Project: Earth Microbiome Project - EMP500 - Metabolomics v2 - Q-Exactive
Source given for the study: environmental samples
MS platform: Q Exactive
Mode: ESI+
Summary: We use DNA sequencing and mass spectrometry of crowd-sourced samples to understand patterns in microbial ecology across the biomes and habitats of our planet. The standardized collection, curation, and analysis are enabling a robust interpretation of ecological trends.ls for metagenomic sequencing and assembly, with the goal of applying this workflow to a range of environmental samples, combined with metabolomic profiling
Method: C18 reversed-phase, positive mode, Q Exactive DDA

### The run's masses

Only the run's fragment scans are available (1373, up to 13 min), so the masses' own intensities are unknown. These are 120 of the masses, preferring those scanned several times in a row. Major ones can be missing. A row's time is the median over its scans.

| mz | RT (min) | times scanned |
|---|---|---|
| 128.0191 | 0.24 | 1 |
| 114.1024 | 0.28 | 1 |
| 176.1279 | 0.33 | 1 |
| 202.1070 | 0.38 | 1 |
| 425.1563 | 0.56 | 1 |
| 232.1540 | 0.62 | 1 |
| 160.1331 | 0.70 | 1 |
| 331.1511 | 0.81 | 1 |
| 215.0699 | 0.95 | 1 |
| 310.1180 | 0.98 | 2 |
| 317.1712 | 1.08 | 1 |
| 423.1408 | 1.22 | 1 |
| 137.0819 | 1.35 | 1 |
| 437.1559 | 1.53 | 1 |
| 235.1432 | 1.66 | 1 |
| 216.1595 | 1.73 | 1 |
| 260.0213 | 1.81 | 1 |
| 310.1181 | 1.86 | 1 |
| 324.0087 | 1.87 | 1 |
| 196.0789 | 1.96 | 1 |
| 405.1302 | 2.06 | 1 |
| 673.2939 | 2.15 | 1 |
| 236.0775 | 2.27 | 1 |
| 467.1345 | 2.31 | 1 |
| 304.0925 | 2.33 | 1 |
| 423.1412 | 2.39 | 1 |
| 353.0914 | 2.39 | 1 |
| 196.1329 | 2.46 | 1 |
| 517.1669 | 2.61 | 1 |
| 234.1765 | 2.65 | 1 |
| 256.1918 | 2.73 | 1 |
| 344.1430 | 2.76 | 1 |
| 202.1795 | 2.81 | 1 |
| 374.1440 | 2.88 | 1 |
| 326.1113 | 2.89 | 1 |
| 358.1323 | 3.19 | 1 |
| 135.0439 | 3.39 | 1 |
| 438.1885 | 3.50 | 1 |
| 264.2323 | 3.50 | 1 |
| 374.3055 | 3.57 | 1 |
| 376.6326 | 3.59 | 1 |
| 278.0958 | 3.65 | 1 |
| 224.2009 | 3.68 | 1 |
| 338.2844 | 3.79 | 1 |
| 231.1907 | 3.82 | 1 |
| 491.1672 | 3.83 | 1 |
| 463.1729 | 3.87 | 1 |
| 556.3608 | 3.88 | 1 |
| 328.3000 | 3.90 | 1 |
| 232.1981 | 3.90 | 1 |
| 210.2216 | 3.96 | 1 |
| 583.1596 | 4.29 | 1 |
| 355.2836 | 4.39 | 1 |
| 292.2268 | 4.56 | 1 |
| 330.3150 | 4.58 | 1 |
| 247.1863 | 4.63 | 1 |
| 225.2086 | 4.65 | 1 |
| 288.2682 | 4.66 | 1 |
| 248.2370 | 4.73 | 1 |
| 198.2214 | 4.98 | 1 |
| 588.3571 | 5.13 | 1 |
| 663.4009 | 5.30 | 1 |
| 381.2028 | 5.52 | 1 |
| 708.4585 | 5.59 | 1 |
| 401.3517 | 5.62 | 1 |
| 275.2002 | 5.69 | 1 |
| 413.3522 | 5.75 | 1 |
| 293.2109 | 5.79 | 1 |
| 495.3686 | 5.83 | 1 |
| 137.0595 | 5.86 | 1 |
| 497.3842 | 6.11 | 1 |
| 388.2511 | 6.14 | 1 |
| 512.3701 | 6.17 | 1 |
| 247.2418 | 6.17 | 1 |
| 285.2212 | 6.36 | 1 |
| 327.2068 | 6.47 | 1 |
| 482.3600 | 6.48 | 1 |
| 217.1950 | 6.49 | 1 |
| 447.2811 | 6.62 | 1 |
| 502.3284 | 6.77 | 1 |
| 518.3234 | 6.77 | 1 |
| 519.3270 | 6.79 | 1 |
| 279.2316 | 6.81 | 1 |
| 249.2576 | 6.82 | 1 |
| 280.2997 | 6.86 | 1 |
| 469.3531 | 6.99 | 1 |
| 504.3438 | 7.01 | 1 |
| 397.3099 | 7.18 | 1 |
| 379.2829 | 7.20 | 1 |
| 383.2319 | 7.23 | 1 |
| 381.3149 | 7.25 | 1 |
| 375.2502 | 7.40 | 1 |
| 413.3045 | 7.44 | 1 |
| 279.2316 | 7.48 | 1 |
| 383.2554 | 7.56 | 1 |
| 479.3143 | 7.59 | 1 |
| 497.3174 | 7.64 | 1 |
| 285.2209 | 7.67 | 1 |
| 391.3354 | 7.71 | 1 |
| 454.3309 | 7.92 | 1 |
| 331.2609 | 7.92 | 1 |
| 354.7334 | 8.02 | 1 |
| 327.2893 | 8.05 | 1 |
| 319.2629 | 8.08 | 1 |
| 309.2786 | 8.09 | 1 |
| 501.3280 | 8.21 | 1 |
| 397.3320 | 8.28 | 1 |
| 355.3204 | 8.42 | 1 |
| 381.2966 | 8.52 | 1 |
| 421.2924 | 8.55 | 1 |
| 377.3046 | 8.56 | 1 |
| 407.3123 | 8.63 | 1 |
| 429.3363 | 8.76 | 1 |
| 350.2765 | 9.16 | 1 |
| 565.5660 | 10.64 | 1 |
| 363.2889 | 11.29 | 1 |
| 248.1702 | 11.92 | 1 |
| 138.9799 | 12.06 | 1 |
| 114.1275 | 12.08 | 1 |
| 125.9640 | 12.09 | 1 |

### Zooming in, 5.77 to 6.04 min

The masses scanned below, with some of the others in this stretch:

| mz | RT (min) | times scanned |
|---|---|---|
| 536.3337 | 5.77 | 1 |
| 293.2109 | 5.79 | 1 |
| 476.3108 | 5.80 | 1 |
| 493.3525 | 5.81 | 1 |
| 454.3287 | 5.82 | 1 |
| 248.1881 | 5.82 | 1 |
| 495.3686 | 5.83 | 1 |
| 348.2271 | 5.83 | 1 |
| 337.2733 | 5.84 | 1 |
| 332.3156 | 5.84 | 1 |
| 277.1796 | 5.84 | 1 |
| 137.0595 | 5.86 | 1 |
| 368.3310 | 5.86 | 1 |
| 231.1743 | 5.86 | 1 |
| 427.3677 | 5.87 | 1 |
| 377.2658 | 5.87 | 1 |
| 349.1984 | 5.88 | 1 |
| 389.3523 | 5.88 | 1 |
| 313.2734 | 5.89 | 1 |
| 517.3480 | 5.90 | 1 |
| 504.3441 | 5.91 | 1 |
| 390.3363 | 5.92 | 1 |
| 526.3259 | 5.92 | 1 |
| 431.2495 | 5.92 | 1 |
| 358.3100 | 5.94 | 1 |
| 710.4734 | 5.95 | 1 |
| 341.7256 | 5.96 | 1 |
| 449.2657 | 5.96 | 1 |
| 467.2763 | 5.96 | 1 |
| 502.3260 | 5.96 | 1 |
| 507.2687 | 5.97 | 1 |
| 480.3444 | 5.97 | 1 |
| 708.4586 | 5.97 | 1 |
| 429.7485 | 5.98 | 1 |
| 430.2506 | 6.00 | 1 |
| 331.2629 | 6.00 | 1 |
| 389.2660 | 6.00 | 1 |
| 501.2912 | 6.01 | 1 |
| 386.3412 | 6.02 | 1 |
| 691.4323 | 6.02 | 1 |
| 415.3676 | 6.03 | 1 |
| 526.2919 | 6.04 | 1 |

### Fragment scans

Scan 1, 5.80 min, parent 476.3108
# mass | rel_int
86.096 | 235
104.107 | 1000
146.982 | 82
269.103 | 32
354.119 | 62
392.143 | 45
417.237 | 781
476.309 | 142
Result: Probably LPC O-14:0, C22H48NO6P, as [M+Na]+. (p = 0.83).
Assigned peaks: 86.096 = C5H12N+ | 104.107 = C5H14NO+ | 146.982 = C2H5NaO4P+ | 417.237 = C19H39NaO6P+ (C3H9N lost) | 476.309 = C22H48NNaO6P+ precursor

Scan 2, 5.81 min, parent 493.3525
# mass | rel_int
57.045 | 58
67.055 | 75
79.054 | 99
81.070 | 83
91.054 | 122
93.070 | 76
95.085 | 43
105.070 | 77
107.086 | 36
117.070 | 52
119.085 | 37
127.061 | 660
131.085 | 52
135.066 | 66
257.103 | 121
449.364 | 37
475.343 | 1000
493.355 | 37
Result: Mass differences fit H2O to 475.343. Candidate ion formulas, none certain: C30H45N4O2+ 0.66. Top candidate: [M+H]+ of C30H44N4O2. Under C30H45N4O2+: assigned ions: 475.343 C30H43N4O+, 257.103 C13H13N4O2+, 135.066 C6H7N4+, 131.085 C10H11+, 127.061 C4H7N4O+, 117.070 C9H9+, 105.070 C8H9+, 95.085 C7H11+, 93.070 C7H9+, 91.054 C7H7+, 81.070 C6H9+, 79.054 C6H7+, 67.055 C5H7+, 57.045 C2H5N2+.

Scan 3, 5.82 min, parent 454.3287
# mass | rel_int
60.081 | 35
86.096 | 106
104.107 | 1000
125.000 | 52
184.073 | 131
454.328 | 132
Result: Appears at about the same time as scan 1, and together they fit one molecule, C22H48NO6P, as [M+Na]+ there and [M+H]+ here. Probably LPC O-14:0, C22H48NO6P, as [M+H]+. (p = 0.81).
Assigned peaks: 86.096 = C5H12N+ | 104.107 = C5H14NO+ | 125.000 = C2H6O4P+ | 184.073 = C5H15NO4P+ | 454.328 = C22H49NO6P+ precursor

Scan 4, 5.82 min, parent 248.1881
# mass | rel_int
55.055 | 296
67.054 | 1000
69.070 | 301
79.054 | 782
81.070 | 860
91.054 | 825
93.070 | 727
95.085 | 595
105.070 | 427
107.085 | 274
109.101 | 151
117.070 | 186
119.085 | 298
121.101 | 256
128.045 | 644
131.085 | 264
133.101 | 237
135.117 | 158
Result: Small ions: 69.070 C5H9+.

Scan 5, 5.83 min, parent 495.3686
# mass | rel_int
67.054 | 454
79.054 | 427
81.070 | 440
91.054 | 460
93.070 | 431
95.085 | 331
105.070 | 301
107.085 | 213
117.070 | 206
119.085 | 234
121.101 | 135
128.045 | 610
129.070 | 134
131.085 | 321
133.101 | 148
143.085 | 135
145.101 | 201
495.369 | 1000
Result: Small ions: 145.101 C11H13+, 143.085 C11H11+, 133.101 C10H13+, 131.085 C10H11+, 129.070 C10H9+, 119.085 C9H11+, 117.070 C9H9+, 107.085 C8H11+, 105.070 C8H9+, 95.085 C7H11+, 93.070 C7H9+, 91.054 C7H7+, 81.070 C6H9+, 79.054 C6H7+, 67.054 C5H7+. Candidate ion formulas, none certain: C30H47N4O2+ 0.40.

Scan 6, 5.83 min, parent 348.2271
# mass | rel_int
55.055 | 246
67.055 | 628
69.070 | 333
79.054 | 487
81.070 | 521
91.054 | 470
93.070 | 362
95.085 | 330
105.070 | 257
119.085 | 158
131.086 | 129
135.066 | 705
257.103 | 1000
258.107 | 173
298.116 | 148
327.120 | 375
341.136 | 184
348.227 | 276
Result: Small ions: 135.066 C6H7N4+, 131.086 C10H11+, 119.085 C9H11+, 105.070 C8H9+, 95.085 C7H11+, 93.070 C7H9+, 91.054 C7H7+, 81.070 C6H9+, 79.054 C6H7+, 69.070 C5H9+, 67.055 C5H7+.

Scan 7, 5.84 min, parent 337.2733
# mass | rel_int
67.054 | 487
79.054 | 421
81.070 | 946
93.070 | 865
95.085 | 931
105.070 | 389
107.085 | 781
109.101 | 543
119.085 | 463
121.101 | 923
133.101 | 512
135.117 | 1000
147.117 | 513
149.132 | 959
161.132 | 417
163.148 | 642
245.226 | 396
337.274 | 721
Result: Tentatively the lipid MG 18:2 (C21H38O4, [M+H-H2O]+). (p = 0.56).
Assigned peaks: 67.054 = C5H7+ | 79.054 = C6H7+ | 81.070 = C6H9+ | 93.070 = C7H9+ | 95.085 = C7H11+ | 105.070 = C8H9+ | 107.085 = C8H11+ | 109.101 = C8H13+ | 119.085 = C9H11+ | 133.101 = C10H13+ | 135.117 = C10H15+ | 147.117 = C11H15+ | 149.132 = C11H17+ | 161.132 = C12H17+ | 163.148 = C12H19+ | 245.226 = C18H29+ (C3H8O3 lost) | 337.274 = C21H37O3+ precursor

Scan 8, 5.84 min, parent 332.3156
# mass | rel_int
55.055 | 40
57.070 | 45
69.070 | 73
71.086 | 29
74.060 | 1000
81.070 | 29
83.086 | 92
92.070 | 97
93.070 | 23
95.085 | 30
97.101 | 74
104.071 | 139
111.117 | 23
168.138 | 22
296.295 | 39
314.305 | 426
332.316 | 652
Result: Ion C19H42NO3+, likely [M+H]+ of C19H41NO3; structure open. (p = 0.92).
Assigned peaks: 57.070 = C4H9+ | 69.070 = C5H9+ | 74.060 = C3H8NO+ | 83.086 = C6H11+ | 92.070 = C3H10NO2+ | 97.101 = C7H13+ | 104.071 = C4H10NO2+ | 314.305 = C19H40NO2+ (H2O lost) | 332.316 = C19H42NO3+ precursor

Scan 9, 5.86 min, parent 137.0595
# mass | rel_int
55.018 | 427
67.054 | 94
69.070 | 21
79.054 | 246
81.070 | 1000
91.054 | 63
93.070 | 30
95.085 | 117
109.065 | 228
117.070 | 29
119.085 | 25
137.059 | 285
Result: Composition C8H9O2+; not identified further. Possibly formed in the source. (p = 1.00).
Assigned peaks: 55.018 = C3H3O+ (C5H6O lost) | 67.054 = C5H7+ (C3H2O2 lost) | 79.054 = C6H7+ (C2H2O2 lost) | 81.070 = C6H9+ (C2O2 lost) | 91.054 = C7H7+ (CH2O2 lost) | 109.065 = C7H9O+ (CO lost) | 137.059 = C8H9O2+ precursor

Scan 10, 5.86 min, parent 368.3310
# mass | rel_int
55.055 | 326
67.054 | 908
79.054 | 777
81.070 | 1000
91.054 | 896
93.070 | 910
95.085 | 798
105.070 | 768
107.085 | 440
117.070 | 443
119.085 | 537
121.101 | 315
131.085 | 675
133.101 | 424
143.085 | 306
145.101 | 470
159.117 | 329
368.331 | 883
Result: Tentative composition C26H42N+. (p = 0.68).
Chance of each structure for C26H41N [M+H]+: CCC=CCC=CCC=CCC=CCC=CCC=CCC=CCCCCN (in silico) (19%) | other (81%)
Assigned peaks: 55.055 = C4H7+ | 67.054 = C5H7+ | 79.054 = C6H7+ | 81.070 = C6H9+ | 91.054 = C7H7+ | 93.070 = C7H9+ | 95.085 = C7H11+ | 105.070 = C8H9+ | 107.085 = C8H11+ | 117.070 = C9H9+ | 119.085 = C9H11+ | 131.085 = C10H11+ | 133.101 = C10H13+ | 143.085 = C11H11+ | 145.101 = C11H13+ | 159.117 = C12H15+ | 368.331 = C26H42N+ precursor

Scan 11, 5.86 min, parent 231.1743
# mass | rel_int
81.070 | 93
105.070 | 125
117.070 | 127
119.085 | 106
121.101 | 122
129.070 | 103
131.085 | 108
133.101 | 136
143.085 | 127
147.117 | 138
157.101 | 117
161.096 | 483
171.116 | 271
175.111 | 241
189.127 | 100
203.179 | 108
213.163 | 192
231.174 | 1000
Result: Composition C16H23O+; not identified further. (p = 1.00).
Assigned peaks: 81.070 = C6H9+ | 105.070 = C8H9+ | 117.070 = C9H9+ | 119.085 = C9H11+ | 129.070 = C10H9+ | 131.085 = C10H11+ | 133.101 = C10H13+ (C6H10O lost) | 143.085 = C11H11+ (C5H12O lost) | 147.117 = C11H15+ (C5H8O lost) | 157.101 = C12H13+ (C4H10O lost) | 161.096 = C11H13O+ (C5H10 lost) | 171.116 = C13H15+ (C3H8O lost) | 175.111 = C12H15O+ (C4H8 lost) | 189.127 = C13H17O+ (C3H6 lost) | 203.179 = C15H23+ (CO lost) | 213.163 = C16H21+ (H2O lost) | 231.174 = C16H23O+ precursor

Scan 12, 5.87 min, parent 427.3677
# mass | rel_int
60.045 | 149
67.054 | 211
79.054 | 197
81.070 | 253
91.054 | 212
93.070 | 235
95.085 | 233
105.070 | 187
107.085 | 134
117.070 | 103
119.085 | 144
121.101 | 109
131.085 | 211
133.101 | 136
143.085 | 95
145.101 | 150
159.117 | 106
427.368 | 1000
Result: Tentative composition C28H47N2O+. This ion alone may not settle the call. (p = 0.55).
Assigned peaks: 60.045 = C2H6NO+ | 67.054 = C5H7+ | 79.054 = C6H7+ | 81.070 = C6H9+ | 91.054 = C7H7+ | 93.070 = C7H9+ | 95.085 = C7H11+ | 105.070 = C8H9+ | 107.085 = C8H11+ | 117.070 = C9H9+ | 119.085 = C9H11+ | 131.085 = C10H11+ | 133.101 = C10H13+ | 143.085 = C11H11+ | 145.101 = C11H13+ | 159.117 = C12H15+ | 427.368 = C28H47N2O+ precursor

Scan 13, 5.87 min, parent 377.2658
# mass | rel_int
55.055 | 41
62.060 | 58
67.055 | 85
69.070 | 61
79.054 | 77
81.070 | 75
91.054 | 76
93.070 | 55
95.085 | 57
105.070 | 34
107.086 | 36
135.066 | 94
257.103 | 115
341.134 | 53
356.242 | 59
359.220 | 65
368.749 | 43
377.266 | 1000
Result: Composition C21H38NaO4+; not identified further. This ion alone may not settle the call. (p = 0.98).
Assigned peaks: 55.055 = C4H7+ | 67.055 = C5H7+ | 69.070 = C5H9+ | 79.054 = C6H7+ | 81.070 = C6H9+ | 91.054 = C7H7+ | 93.070 = C7H9+ | 95.085 = C7H11+ | 105.070 = C8H9+ | 107.086 = C8H11+ | 377.266 = C21H38NaO4+ precursor

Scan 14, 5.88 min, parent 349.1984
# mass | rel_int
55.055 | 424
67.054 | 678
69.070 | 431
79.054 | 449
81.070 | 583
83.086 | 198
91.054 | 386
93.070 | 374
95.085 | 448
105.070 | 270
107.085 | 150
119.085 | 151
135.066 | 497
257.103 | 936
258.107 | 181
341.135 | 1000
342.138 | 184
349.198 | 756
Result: Tentative composition C18H30NaO5+. This spectrum alone may not be enough to confirm it. (p = 0.64).
Assigned peaks: 55.055 = C4H7+ | 67.054 = C5H7+ | 69.070 = C5H9+ | 79.054 = C6H7+ | 81.070 = C6H9+ | 83.086 = C6H11+ | 91.054 = C7H7+ | 93.070 = C7H9+ | 95.085 = C7H11+ | 105.070 = C8H9+ | 107.085 = C8H11+ | 119.085 = C9H11+ | 349.198 = C18H30NaO5+ precursor

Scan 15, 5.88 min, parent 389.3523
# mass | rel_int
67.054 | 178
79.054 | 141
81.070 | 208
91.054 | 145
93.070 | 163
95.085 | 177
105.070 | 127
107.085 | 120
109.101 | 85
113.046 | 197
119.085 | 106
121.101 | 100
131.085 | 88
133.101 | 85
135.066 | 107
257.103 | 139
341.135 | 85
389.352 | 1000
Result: Small ions: 135.066 C6H7N4+, 133.101 C10H13+, 131.085 C10H11+, 119.085 C9H11+, 109.101 C8H13+, 107.085 C8H11+, 105.070 C8H9+, 95.085 C7H11+, 93.070 C7H9+, 91.054 C7H7+, 81.070 C6H9+, 79.054 C6H7+, 67.054 C5H7+.

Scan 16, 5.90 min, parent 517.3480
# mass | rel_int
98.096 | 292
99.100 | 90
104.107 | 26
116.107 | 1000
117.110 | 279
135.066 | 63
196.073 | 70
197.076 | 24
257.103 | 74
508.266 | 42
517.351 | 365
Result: Small ions: 135.066 C6H7N4+, 116.107 C6H14NO+, 98.096 C6H12N+. Candidate ion formulas, none certain: C26H49N2O8+ 0.14.

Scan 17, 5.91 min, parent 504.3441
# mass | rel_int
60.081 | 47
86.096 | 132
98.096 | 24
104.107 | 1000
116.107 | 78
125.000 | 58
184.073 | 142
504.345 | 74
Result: Ion C26H51NO6P+, likely [M+H]+ of C26H50NO6P; structure open. (p = 0.91).
Assigned peaks: 60.081 = C3H10N+ | 86.096 = C5H12N+ | 104.107 = C5H14NO+ | 116.107 = C6H14NO+ | 125.000 = C2H6O4P+ | 184.073 = C5H15NO4P+ | 504.345 = C26H51NO6P+ precursor

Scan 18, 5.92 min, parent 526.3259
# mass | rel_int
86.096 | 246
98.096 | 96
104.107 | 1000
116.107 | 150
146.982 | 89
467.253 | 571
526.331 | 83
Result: Elutes with scan 17, and together they fit one molecule, C26H50NO6P, as [M+H]+ there and [M+Na]+ here. From this scan alone: Mass differences fit C3H9N to 467.253. Small ions: 116.107 C6H14NO+, 104.107 C5H14NO+, 98.096 C6H12N+, 86.096 C5H12N+. Candidate ion formulas, none certain: C26H50NNaO6P+ 0.11. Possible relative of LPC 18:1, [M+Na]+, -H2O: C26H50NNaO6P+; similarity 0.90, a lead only.

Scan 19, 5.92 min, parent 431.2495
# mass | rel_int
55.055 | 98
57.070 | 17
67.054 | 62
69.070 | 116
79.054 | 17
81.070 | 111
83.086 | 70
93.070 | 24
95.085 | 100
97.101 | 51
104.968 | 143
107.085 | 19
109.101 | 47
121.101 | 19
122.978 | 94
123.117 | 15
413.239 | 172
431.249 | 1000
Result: Mass differences fit H2O to 413.239. Small ions: 123.117 C9H15+, 109.101 C8H13+, 107.085 C8H11+, 97.101 C7H13+, 95.085 C7H11+, 93.070 C7H9+, 83.086 C6H11+, 81.070 C6H9+, 79.054 C6H7+, 69.070 C5H9+, 67.054 C5H7+.

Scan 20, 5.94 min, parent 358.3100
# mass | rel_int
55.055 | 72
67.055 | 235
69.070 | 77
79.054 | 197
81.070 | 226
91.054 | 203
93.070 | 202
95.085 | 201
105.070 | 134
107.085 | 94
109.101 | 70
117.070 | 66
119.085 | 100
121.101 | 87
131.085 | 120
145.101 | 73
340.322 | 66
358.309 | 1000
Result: Tentative composition C24H40NO+. (p = 0.82).
Assigned peaks: 55.055 = C4H7+ | 67.055 = C5H7+ | 69.070 = C5H9+ | 79.054 = C6H7+ | 81.070 = C6H9+ | 91.054 = C7H7+ | 93.070 = C7H9+ | 95.085 = C7H11+ | 105.070 = C8H9+ | 107.085 = C8H11+ | 109.101 = C8H13+ | 117.070 = C9H9+ | 119.085 = C9H11+ | 131.085 = C10H11+ | 145.101 = C11H13+ | 358.309 = C24H40NO+ precursor

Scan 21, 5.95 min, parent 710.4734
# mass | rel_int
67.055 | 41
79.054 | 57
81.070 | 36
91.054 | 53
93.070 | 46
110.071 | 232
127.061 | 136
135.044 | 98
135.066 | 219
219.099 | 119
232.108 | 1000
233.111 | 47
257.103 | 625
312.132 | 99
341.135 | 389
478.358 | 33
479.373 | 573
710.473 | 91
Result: Small ions: 135.066 C6H7N4+, 110.071 C5H8N3+, 91.054 C7H7+, 79.054 C6H7+.

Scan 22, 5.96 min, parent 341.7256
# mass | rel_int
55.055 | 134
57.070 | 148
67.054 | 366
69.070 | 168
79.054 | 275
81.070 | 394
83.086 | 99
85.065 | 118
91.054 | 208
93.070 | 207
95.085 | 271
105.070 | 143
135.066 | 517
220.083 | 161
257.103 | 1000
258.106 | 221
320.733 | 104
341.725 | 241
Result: Small ions: 135.066 C6H7N4+, 105.070 C8H9+, 95.085 C7H11+, 93.070 C7H9+, 91.054 C7H7+, 85.065 C5H9O+, 83.086 C6H11+, 81.070 C6H9+, 79.054 C6H7+, 69.070 C5H9+, 67.054 C5H7+.

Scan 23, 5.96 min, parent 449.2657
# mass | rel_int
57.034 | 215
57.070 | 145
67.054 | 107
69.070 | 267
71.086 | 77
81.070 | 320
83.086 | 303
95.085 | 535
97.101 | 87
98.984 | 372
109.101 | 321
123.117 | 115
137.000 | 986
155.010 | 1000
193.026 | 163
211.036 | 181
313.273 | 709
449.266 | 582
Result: Tentative composition C22H42O7P+. This ion alone may not settle the call. (p = 0.75).
Assigned peaks: 57.034 = C3H5O+ | 57.070 = C4H9+ | 67.054 = C5H7+ | 69.070 = C5H9+ | 71.086 = C5H11+ | 81.070 = C6H9+ | 83.086 = C6H11+ | 95.085 = C7H11+ | 97.101 = C7H13+ | 98.984 = H4O4P+ | 109.101 = C8H13+ | 123.117 = C9H15+ | 137.000 = C3H6O4P+ | 155.010 = C3H8O5P+ | 193.026 = C6H10O5P+ | 211.036 = C6H12O6P+ | 313.273 = C19H37O3+ | 449.266 = C22H42O7P+ precursor

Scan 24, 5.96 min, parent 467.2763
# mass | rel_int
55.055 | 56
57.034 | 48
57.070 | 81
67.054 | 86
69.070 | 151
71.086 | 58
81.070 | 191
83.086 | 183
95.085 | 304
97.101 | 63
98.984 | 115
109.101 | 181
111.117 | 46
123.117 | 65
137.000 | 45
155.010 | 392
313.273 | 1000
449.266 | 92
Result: Tentative composition C22H44O8P+. (p = 0.68).
Assigned peaks: 55.055 = C4H7+ | 57.034 = C3H5O+ | 57.070 = C4H9+ | 67.054 = C5H7+ | 69.070 = C5H9+ | 71.086 = C5H11+ | 81.070 = C6H9+ | 83.086 = C6H11+ | 95.085 = C7H11+ | 97.101 = C7H13+ | 98.984 = H4O4P+ | 109.101 = C8H13+ | 111.117 = C8H15+ | 123.117 = C9H15+ | 137.000 = C3H6O4P+ | 155.010 = C3H8O5P+ | 313.273 = C19H37O3+ | 449.266 = C22H42O7P+ (H2O lost)

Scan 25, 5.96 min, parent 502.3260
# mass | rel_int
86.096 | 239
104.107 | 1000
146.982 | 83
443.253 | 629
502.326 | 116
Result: Ion C24H50NNaO6P+, likely [M+Na]+ of C24H50NO6P; structure open. (p = 1.00).
Assigned peaks: 86.096 = C5H12N+ | 104.107 = C5H14NO+ | 146.982 = C2H5NaO4P+ | 443.253 = C21H41NaO6P+ (C3H9N lost) | 502.326 = C24H50NNaO6P+ precursor

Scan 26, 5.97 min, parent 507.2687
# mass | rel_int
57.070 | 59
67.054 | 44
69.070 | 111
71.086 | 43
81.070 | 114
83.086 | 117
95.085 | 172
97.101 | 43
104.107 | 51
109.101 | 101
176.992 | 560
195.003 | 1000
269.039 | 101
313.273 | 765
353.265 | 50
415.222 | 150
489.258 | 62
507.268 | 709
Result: [M+Na]+ of LPG 16:0, C22H45O9P. (p = 0.92).
Assigned peaks: 57.070 = C4H9+ | 67.054 = C5H7+ | 69.070 = C5H9+ | 71.086 = C5H11+ | 81.070 = C6H9+ | 83.086 = C6H11+ | 95.085 = C7H11+ | 97.101 = C7H13+ | 109.101 = C8H13+ | 176.992 = C3H7NaO5P+ | 195.003 = C3H9NaO6P+ | 313.273 = C19H37O3+ | 353.265 = C19H38NaO4+ | 415.222 = C19H37NaO6P+ (C3H8O3 lost) | 489.258 = C22H43NaO8P+ (H2O lost) | 507.268 = C22H45NaO9P+ precursor

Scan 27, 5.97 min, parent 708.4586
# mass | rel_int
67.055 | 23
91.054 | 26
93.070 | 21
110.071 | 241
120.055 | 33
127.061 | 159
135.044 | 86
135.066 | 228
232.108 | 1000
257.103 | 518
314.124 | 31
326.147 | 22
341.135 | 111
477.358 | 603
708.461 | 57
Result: Small ions: 135.066 C6H7N4+, 110.071 C5H8N3+.

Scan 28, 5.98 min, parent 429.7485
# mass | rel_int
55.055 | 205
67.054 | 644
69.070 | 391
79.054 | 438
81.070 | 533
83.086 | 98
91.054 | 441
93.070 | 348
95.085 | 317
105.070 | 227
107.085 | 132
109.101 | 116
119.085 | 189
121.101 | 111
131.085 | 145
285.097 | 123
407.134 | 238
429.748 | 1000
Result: Small ions: 131.085 C10H11+, 119.085 C9H11+, 109.101 C8H13+, 107.085 C8H11+, 105.070 C8H9+, 95.085 C7H11+, 93.070 C7H9+, 91.054 C7H7+, 83.086 C6H11+, 81.070 C6H9+, 79.054 C6H7+, 69.070 C5H9+, 67.054 C5H7+.

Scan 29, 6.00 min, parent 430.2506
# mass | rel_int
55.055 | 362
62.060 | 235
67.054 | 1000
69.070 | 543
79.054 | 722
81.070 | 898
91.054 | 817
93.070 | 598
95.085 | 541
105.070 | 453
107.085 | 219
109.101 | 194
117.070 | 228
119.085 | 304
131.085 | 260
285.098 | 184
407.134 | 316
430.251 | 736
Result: Small ions: 131.085 C10H11+, 119.085 C9H11+, 117.070 C9H9+, 109.101 C8H13+, 107.085 C8H11+, 105.070 C8H9+, 95.085 C7H11+, 93.070 C7H9+, 91.054 C7H7+, 81.070 C6H9+, 79.054 C6H7+, 69.070 C5H9+, 67.054 C5H7+, 62.060 C2H8NO+. Candidate ion formulas, none certain: C26H37ClNO2+ 0.35.

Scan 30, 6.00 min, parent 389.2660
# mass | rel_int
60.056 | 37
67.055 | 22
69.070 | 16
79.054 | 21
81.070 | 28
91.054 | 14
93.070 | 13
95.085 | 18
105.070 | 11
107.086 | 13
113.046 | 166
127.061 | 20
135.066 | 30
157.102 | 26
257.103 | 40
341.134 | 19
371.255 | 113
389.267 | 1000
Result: Tentative composition C22H38NaO4+. This ion alone may not settle the call.

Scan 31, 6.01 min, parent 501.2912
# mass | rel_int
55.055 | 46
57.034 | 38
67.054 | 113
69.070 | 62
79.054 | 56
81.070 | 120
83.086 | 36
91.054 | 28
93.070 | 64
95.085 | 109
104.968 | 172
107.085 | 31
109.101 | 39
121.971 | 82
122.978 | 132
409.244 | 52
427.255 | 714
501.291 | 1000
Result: Small ions: 109.101 C8H13+, 95.085 C7H11+, 93.070 C7H9+, 83.086 C6H11+, 81.070 C6H9+, 79.054 C6H7+, 69.070 C5H9+, 67.054 C5H7+, 57.034 C3H5O+.

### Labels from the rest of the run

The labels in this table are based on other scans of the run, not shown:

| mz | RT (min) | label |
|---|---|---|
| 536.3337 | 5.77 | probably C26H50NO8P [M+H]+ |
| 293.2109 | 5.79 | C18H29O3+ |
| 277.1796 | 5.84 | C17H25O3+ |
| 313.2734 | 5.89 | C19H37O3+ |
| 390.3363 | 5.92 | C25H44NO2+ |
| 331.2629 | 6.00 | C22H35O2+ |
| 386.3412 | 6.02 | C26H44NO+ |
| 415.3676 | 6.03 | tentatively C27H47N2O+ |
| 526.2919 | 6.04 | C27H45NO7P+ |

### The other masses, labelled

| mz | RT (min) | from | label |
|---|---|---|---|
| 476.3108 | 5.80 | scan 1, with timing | probably [M+Na]+ of the molecule that gives 454.3287 (likely LPC O-14:0) |
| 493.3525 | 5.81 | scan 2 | no label |
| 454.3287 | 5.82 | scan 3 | likely LPC O-14:0, C22H48NO6P [M+H]+ |
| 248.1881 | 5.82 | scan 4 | no label |
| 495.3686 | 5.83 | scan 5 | no label |
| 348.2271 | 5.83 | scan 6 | no label |
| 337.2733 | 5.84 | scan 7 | tentatively MG 18:2, C21H38O4 [M+H-H2O]+ |
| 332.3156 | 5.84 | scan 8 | probably C19H41NO3 [M+H]+ |
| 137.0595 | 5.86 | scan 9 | C8H9O2+ |
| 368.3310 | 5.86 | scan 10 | tentatively C26H42N+ |
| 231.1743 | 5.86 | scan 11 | C16H23O+ |
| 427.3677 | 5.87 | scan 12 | tentatively C28H47N2O+ |
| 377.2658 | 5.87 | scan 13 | probably C21H38NaO4+ |
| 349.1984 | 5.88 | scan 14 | tentatively C18H30NaO5+ |
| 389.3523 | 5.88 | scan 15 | no label |
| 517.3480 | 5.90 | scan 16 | no label |
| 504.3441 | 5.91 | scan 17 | probably C26H50NO6P [M+H]+ |
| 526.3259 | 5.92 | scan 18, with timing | probably [M+Na]+ of the molecule that gives 504.3441 (C26H50NO6P) |
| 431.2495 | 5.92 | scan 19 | no label |
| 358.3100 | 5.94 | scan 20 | tentatively C24H40NO+ |
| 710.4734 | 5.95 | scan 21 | no label |
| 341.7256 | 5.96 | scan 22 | no label |
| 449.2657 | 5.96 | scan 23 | tentatively C22H42O7P+ |
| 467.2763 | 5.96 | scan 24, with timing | probably [M+H-H2O]+ of the molecule that gives 507.2687 (LPG 16:0) |
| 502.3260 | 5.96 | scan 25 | probably C24H50NO6P [M+Na]+ |
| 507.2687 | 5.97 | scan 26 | LPG 16:0, C22H45O9P [M+Na]+ |
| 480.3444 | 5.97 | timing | probably [M+H]+ of the molecule that gives 502.3260 (C24H50NO6P) |
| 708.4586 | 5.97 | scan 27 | no label |
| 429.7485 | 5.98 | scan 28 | no label |
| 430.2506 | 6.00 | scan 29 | no label |
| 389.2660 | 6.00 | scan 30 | tentatively C22H38NaO4+ |
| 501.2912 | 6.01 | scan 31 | no label |
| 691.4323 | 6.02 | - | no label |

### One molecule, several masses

- At 5.82 min, 2 masses probably come from one molecule, likely LPC O-14:0 (C22H48NO6P): 454.3287 [M+H]+ and 476.3108 [M+Na]+.
- At 5.91 min, 2 masses probably come from one molecule, C26H50NO6P: 504.3441 [M+H]+ and 526.3259 [M+Na]+.
- At 5.96 min, 2 masses probably come from one molecule, C24H50NO6P: 502.3260 [M+Na]+ and 480.3444 [M+H]+.
- At 5.97 min, 2 masses probably come from one molecule, LPG 16:0 (C22H45O9P): 507.2687 [M+Na]+ and 467.2763 [M+H-H2O]+.